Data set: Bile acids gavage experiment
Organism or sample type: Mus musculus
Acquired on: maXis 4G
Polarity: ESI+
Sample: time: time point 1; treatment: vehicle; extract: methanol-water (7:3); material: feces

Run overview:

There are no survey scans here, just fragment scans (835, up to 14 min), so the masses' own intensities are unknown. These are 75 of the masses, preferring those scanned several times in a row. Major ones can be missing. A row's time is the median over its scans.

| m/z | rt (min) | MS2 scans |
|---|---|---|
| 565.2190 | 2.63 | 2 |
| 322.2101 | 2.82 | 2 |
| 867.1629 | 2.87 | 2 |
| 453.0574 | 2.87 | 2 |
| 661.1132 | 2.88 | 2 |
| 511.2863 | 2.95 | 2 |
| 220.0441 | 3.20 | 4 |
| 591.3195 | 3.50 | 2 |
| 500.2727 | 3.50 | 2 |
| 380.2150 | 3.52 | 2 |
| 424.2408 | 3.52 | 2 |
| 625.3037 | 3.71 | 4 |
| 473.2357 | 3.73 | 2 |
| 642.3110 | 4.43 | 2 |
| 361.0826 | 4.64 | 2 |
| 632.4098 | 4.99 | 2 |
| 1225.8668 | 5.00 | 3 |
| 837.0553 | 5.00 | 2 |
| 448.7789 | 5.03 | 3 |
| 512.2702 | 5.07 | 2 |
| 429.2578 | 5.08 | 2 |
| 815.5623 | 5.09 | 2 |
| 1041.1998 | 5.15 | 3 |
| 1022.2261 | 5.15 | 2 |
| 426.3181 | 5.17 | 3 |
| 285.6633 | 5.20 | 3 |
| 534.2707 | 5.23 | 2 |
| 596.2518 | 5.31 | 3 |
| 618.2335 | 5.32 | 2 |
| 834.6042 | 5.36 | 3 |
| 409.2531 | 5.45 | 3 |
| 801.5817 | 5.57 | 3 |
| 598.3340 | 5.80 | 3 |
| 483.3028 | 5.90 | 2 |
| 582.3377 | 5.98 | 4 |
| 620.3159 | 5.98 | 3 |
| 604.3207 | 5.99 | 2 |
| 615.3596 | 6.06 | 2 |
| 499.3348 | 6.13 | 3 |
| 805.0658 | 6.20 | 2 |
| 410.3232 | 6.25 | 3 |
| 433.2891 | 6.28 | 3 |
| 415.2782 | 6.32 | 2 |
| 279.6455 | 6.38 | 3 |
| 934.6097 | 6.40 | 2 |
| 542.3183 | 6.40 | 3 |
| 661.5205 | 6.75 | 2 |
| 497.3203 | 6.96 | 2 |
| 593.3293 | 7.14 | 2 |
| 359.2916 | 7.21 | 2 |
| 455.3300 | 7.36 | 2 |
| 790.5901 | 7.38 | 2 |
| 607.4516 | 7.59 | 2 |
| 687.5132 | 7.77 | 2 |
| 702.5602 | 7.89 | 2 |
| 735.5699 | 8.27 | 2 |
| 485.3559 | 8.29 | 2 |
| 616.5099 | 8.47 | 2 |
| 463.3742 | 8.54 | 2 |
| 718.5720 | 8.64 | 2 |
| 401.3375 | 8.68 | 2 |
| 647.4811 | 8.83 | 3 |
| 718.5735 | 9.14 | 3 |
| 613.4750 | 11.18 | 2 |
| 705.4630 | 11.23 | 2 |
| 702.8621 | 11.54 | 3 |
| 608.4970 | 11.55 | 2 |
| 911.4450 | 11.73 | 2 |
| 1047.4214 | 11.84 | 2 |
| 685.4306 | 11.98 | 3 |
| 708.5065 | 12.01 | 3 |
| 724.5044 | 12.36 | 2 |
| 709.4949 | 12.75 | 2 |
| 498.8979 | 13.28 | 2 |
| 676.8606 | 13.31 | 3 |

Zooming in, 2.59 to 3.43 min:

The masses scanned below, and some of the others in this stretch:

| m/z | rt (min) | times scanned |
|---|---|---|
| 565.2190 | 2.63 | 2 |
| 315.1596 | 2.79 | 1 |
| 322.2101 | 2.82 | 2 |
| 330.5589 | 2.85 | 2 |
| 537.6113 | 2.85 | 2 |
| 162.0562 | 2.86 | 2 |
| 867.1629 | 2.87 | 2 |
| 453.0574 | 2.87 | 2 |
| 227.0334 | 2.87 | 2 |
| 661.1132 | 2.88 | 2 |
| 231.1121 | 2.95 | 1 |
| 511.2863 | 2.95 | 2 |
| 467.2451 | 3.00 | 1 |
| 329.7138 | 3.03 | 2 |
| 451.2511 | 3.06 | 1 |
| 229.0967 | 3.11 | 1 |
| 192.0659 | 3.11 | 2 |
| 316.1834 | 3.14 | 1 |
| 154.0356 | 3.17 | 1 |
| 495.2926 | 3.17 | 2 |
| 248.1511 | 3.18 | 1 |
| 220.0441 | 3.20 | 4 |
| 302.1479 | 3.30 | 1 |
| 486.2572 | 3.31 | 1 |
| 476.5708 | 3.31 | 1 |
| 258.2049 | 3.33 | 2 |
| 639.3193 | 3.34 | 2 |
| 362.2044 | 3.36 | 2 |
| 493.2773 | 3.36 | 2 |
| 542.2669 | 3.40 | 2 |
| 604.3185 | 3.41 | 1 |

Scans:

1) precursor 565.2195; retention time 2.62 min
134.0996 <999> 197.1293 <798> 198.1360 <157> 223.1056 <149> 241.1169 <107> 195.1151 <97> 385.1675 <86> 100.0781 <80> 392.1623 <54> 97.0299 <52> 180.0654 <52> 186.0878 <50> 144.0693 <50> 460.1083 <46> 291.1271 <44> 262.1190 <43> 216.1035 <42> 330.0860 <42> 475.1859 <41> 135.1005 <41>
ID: Ion formula probably C28H30F5N4O3+. This scan alone may not settle the call.
Peak formulas, by exact mass: 97.0299 C2H6FO3+ | 180.0654 C9H10NO3+ | 186.0878 C7H12N3O3+ | 195.1151 C7H16FN2O3+ | 262.1190 C13H16N3O3+

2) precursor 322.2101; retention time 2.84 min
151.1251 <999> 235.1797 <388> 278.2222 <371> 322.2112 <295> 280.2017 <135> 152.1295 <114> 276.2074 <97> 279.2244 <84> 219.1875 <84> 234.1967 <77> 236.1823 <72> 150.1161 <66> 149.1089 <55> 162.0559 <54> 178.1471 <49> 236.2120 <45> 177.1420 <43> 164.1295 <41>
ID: Precursor loses C2H2O to 280.2017, CO2 to 278.2222. No formula scored well. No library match.

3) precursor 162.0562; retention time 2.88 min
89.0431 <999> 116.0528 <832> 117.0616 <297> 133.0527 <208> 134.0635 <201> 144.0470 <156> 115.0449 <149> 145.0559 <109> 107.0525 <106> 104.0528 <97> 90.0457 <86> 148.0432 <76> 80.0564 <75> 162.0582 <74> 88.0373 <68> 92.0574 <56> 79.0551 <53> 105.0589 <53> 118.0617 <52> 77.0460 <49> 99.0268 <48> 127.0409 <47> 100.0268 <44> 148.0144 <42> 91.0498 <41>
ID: Ion formula probably C6H12NO2S+. This spectrum alone may not be enough to confirm it.
Peak formulas, by exact mass: 79.0551 C6H7+ | 89.0431 C4H9S+ loss of C2H3NO2 | 99.0268 C5H7S+ loss of CH5NO2 | 104.0528 C4H10NS+ loss of C2H2O2 | 107.0525 C4H11OS+ loss of C2HNO | 116.0528 C5H10NS+ loss of CH2O2 | 134.0635 C5H12NOS+ loss of CO | 144.0470 C6H10NOS+ loss of H2O | 148.0432 C5H10NO2S+ loss of CH2 | 162.0582 C6H12NO2S+ precursor

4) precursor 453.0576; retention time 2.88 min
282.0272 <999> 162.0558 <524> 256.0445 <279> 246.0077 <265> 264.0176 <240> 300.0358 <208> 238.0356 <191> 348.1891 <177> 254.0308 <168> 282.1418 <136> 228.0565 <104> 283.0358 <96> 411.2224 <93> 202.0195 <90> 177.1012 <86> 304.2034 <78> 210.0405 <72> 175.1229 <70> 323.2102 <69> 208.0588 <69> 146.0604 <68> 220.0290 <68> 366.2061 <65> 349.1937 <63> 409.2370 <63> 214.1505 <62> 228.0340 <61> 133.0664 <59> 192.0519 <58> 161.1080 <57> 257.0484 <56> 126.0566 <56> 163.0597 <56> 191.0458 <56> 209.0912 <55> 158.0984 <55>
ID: Candidate ion formulas, none certain: C18H17N2O10S+ 0.24. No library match.

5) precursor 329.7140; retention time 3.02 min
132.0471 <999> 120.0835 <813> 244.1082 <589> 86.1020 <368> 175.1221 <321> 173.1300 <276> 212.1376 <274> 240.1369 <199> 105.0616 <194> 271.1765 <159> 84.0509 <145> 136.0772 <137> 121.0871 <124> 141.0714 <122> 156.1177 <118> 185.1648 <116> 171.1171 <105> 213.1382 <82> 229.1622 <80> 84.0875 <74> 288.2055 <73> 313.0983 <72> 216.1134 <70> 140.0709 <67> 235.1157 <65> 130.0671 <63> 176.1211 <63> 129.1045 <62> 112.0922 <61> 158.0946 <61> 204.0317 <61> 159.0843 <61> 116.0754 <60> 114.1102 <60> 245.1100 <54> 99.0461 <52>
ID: No formula scored well. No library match.

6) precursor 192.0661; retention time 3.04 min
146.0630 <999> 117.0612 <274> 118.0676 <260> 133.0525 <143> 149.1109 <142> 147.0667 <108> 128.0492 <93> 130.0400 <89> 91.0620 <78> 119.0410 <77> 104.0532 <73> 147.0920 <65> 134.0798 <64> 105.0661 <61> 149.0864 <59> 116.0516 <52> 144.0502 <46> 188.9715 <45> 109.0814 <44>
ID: Ion C7H14NO3S+, likely [M+H]+ of C7H13NO3S; structure open. Likely class: Carboxylic acids and derivatives. This scan alone may not settle the call.
Structure candidates for C7H13NO3S [M+H]+, most likely first: N-acetyl-dl-methionine, CSCCC(NC(C)=O)C(=O)O, p=47% | CC(=O)CNC(CCS)C(=O)O, p=4% | not listed, p=49%
Peak formulas, by exact mass: 104.0532 C4H10NS+ loss of C3H4O3 | 118.0676 C5H12NS+ loss of C2H2O3 | 146.0630 C6H12NOS+ loss of CH2O2

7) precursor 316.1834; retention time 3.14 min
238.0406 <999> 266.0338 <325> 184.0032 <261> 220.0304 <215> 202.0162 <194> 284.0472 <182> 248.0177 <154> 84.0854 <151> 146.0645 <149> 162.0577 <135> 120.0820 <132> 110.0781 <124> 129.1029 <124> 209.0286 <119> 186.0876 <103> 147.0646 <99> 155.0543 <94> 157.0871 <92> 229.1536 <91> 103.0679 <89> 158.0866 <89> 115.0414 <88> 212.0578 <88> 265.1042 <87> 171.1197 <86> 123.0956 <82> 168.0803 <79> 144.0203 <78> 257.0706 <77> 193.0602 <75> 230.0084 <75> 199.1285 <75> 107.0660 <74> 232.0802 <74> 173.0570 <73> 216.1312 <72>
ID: Ion formula probably C14H26N3O5+. This spectrum alone may not be enough to confirm it. Some main peaks are unassigned, so the spectrum may be mixed.

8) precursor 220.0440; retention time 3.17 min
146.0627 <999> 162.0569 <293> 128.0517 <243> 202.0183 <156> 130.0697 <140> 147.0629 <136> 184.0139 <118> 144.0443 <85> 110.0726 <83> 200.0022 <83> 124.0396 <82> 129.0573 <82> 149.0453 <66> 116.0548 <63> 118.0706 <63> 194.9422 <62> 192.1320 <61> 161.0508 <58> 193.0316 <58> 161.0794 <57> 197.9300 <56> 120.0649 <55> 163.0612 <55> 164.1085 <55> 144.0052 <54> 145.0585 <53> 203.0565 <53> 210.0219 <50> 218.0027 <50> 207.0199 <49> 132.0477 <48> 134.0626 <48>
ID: By mass alone: 120.0649 C4H10NO3+. Candidate ion formulas, none certain: C8H14NO2S2+ 0.09. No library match.

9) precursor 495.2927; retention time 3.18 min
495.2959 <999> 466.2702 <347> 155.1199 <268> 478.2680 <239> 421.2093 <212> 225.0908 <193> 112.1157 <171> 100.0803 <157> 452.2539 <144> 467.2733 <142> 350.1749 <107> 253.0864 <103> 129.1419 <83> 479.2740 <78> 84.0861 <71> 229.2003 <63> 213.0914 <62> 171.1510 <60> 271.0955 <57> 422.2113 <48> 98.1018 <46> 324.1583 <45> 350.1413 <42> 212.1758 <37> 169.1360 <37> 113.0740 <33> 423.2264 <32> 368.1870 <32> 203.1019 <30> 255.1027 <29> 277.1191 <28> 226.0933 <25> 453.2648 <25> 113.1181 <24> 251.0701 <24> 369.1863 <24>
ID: Ion C28H39N4O4+, likely [M+H]+ of C28H38N4O4; structure open.

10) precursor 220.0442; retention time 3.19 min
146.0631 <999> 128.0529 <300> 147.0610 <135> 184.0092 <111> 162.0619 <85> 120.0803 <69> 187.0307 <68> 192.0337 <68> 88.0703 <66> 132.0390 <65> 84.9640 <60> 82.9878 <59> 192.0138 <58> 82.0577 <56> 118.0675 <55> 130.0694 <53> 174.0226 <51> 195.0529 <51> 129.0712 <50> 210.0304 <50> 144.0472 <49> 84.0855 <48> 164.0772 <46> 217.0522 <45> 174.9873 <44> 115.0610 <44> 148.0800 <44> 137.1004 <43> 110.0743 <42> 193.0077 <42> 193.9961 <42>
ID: Candidate ion formulas, none certain: C8H14NO2S2+ 0.26. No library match.

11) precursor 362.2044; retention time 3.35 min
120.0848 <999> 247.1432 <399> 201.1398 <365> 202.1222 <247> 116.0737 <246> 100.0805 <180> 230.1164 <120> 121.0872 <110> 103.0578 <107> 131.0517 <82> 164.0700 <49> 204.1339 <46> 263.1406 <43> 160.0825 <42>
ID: Composition C19H28N3O4+; not identified further. Some main peaks are unassigned, so the spectrum may be mixed.

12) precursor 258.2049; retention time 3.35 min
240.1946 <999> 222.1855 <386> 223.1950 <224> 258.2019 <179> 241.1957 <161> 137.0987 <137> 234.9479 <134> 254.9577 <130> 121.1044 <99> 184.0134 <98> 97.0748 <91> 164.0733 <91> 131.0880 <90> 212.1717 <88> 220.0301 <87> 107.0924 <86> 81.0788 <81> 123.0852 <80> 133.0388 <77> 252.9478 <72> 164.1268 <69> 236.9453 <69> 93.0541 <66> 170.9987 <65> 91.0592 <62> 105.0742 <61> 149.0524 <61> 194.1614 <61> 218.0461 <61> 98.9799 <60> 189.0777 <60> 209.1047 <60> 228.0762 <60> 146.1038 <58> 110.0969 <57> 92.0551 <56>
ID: Ion C14H28NO3+, likely [M+H]+ of C14H27NO3; structure open.
Peak formulas, by exact mass: 93.0541 C3H9O3+ | 110.0969 C7H12N+ | 222.1855 C14H24NO+ loss of 2 H2O | 240.1946 C14H26NO2+ loss of H2O

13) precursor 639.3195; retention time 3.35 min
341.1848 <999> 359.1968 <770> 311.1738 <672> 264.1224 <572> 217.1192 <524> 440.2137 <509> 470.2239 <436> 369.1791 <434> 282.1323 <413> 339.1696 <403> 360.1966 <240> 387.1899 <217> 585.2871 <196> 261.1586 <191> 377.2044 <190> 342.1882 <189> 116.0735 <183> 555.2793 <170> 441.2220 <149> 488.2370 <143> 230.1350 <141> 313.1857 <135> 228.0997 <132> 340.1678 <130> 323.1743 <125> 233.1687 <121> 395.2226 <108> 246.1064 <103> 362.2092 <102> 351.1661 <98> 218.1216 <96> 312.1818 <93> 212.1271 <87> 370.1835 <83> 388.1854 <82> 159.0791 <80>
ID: Ion C30H47N4O11+, likely [M+H]+ of C30H46N4O11; structure open.
Structure candidates for C30H46N4O11 [M+H]+, most likely first: CC(C)CC(NC(=O)C(Cc1ccccc1)NCC(=O)C(O)C(O)C(O)CO)C(=O)NC(C(=O)N1CCCC1C(=O)O)C(C)O (in silico), p=15% | not listed, p=85%
Peak formulas, by exact mass: 217.1192 C9H17N2O4+ | 261.1586 C15H21N2O2+ | 264.1224 C14H18NO4+ | 312.1818 C16H26NO5+ | 339.1696 C20H23N2O3+ | 359.1968 C20H27N2O4+ | 360.1966 C12H30N3O9+ | 362.2092 C19H28N3O4+ | 377.2044 C15H29N4O7+ | 388.1854 C20H26N3O5+ | 395.2226 C25H31O4+ | 440.2137 C18H34NO11+ | 585.2871 C27H43N3O11+•

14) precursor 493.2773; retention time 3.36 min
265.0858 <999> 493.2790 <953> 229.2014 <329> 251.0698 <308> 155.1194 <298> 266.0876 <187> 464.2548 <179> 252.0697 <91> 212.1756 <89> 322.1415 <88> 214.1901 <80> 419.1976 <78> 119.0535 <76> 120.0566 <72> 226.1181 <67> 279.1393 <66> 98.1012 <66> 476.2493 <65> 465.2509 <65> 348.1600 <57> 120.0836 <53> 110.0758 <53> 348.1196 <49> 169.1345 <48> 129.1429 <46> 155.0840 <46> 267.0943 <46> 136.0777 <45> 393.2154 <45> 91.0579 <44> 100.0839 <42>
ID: Ion C28H37N4O4+, likely [M+H]+ of C28H36N4O4; structure open.
Structure candidates for C28H36N4O4 [M+H]+, most likely first: O=C1C2c3cc(ccc3OC2c2ccc(O)cc2)C2CC(O)=NCCCN1CCCCNCCCN2, p=27% | O=C1CC2NCCCNCCCCN(CCCN1)C(=O)C=Cc1ccc(O)c(c1)Oc1ccc2cc1, p=15% | O=C1CC2NCCCNCCCCN(CCCN1)C(=O)C1c3c(cccc32)OC1c1ccc(O)cc1, p=14% | not listed, p=44%
Peak formulas, by exact mass: 120.0566 C6H6N3+ | 155.1194 C8H15N2O+ | 169.1345 C9H17N2O+ | 212.1756 C11H22N3O+ | 214.1901 C11H24N3O+ | 226.1181 C10H16N3O3+ | 229.2014 C11H25N4O+ | 251.0698 C16H11O3+ | 265.0858 C17H13O3+ | 279.1393 C19H19O2+ | 348.1600 C22H22NO3+ | 393.2154 C24H29N2O3+ | 419.1976 C25H27N2O4+ loss of C3H10N2 | 464.2548 C27H34N3O4+ loss of CH3N | 465.2509 C26H33N4O4+ loss of C2H4 | 493.2790 C28H37N4O4+ precursor

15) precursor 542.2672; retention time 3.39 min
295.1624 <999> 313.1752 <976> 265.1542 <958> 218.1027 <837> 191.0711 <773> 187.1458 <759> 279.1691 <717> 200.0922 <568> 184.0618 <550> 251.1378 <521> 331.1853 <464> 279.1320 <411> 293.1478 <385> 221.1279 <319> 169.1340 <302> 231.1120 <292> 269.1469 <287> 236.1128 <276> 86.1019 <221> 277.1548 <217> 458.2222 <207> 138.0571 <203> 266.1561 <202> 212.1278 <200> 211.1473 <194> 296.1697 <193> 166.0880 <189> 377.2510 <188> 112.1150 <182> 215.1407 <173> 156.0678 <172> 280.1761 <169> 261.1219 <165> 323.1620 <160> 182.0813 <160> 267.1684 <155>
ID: Ion C25H40N3O10+, likely [M+H]+ of C25H39N3O10; structure open.
Structure candidates for C25H39N3O10 [M+H]+, most likely first: CC(C)CC(NC(=O)C(NCC(=O)C(O)C(O)C(O)CO)C(C)O)C(=O)NC(Cc1ccccc1)C(=O)O (in silico), p=11% | CCC(C)C(NC(=O)C(NCC(=O)C(O)C(O)C(O)CO)C(C)O)C(=O)NC(Cc1ccccc1)C(=O)O (in silico), p=7% | not listed, p=82%
Peak formulas, by exact mass: 156.0678 C10H8N2+• | 169.1340 C9H17N2O+ | 182.0813 C9H12NO3+ | 184.0618 C8H10NO4+ | 187.1458 C9H19N2O2+ | 191.0711 C11H11O3+ | 200.0922 C9H14NO4+ | 211.1473 C16H19+ | 212.1278 C11H18NO3+ | 215.1407 C10H19N2O3+ | 218.1027 C9H16NO5+ | 221.1279 C12H17N2O2+ | 231.1120 C13H15N2O2+ | 236.1128 C9H18NO6+ | 251.1378 C13H19N2O3+ | 265.1542 C14H21N2O3+ | 277.1548 C15H21N2O3+ | 279.1691 C15H23N2O3+ | 280.1761 C12H26NO6+ | 296.1697 C12H26NO7+ | 313.1752 C15H25N2O5+ | 323.1620 C16H23N2O5+ | 331.1853 C15H27N2O6+ | 377.2510 C19H37O7+

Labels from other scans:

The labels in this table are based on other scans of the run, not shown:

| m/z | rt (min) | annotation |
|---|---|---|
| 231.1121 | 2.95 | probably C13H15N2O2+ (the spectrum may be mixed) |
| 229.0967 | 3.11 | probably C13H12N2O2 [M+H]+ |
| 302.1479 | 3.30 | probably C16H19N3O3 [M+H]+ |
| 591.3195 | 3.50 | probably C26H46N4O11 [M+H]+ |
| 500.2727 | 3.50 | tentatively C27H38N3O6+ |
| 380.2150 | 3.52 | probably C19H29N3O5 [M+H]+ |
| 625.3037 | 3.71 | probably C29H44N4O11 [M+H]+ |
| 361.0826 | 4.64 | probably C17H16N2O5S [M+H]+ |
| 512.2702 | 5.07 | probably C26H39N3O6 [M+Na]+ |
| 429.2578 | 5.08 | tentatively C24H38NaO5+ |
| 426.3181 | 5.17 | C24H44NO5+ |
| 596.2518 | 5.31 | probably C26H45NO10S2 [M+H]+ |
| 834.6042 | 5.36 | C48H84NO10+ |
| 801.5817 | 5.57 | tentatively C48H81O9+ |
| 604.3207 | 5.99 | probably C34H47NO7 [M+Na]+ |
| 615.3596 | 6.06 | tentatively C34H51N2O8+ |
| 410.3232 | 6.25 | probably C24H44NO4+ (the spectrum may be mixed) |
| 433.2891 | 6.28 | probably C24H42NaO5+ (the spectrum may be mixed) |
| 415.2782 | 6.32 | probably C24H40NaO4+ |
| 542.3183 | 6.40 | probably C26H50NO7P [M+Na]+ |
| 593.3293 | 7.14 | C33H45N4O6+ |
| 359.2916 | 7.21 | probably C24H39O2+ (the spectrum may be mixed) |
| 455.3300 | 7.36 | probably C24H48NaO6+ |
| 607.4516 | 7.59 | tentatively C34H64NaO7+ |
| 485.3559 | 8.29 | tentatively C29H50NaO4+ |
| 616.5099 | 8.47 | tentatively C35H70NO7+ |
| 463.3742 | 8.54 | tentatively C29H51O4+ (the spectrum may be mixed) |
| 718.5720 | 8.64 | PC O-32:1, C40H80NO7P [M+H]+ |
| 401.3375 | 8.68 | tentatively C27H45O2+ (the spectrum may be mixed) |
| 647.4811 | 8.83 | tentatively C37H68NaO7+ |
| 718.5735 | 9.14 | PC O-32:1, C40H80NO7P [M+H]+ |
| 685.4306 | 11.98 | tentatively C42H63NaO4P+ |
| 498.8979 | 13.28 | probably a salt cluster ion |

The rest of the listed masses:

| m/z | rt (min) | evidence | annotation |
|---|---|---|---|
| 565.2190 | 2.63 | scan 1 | tentatively C28H30F5N4O3+ |
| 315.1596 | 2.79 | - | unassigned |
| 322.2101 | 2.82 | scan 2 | unassigned |
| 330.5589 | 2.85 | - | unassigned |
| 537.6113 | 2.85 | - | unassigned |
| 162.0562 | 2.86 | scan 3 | tentatively C6H12NO2S+ |
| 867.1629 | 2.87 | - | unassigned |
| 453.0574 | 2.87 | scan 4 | unassigned |
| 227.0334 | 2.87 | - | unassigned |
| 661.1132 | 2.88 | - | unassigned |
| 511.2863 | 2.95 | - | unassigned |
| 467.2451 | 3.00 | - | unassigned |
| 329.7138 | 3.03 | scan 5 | unassigned |
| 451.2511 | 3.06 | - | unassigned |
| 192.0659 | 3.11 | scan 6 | probably C7H13NO3S [M+H]+ |
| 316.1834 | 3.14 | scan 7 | tentatively C14H26N3O5+ (the spectrum may be mixed) |
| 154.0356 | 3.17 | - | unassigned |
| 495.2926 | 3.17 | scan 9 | probably C28H38N4O4 [M+H]+ |
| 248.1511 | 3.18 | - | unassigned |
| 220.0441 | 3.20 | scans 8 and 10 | unassigned |
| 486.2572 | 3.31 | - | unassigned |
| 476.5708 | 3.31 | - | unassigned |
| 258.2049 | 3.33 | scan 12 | probably C14H27NO3 [M+H]+ |
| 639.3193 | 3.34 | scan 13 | probably C30H46N4O11 [M+H]+ |
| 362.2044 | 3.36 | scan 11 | probably C19H28N3O4+ (the spectrum may be mixed) |
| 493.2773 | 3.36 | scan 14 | probably C28H36N4O4 [M+H]+ |
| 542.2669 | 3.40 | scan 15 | probably C25H39N3O10 [M+H]+ |
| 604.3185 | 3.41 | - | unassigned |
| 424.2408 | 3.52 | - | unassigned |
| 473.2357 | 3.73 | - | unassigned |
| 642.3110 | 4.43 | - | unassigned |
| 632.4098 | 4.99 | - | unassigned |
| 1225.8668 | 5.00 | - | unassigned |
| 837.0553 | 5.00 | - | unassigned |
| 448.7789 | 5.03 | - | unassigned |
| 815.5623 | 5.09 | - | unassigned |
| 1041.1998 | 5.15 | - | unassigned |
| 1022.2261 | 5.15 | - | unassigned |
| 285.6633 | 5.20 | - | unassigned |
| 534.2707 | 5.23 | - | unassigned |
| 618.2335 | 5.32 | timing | probably [M+Na]+ of the molecule that gives 596.2518 (C26H45NO10S2) |
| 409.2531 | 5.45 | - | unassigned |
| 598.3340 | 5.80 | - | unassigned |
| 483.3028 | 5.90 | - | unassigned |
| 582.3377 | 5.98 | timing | probably [M+H]+ of the molecule that gives 604.3207 (C34H47NO7) |
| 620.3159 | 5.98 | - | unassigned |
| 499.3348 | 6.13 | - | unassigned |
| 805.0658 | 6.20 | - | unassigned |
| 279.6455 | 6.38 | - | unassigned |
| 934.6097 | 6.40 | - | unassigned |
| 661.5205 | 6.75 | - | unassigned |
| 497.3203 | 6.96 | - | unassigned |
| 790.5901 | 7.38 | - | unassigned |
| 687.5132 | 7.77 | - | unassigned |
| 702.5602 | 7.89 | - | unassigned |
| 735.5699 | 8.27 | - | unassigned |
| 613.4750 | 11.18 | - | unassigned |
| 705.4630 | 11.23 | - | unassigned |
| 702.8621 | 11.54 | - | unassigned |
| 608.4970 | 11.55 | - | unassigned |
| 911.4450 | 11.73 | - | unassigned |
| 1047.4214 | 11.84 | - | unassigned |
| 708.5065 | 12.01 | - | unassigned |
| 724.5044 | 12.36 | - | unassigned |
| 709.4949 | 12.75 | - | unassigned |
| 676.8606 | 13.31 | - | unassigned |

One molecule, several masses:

- At 5.31 min, 2 masses probably come from one molecule, C26H45NO10S2: 596.2518 [M+H]+ and 618.2335 [M+Na]+.
- At 5.99 min, 2 masses probably come from one molecule, C34H47NO7: 604.3207 [M+Na]+ and 582.3377 [M+H]+.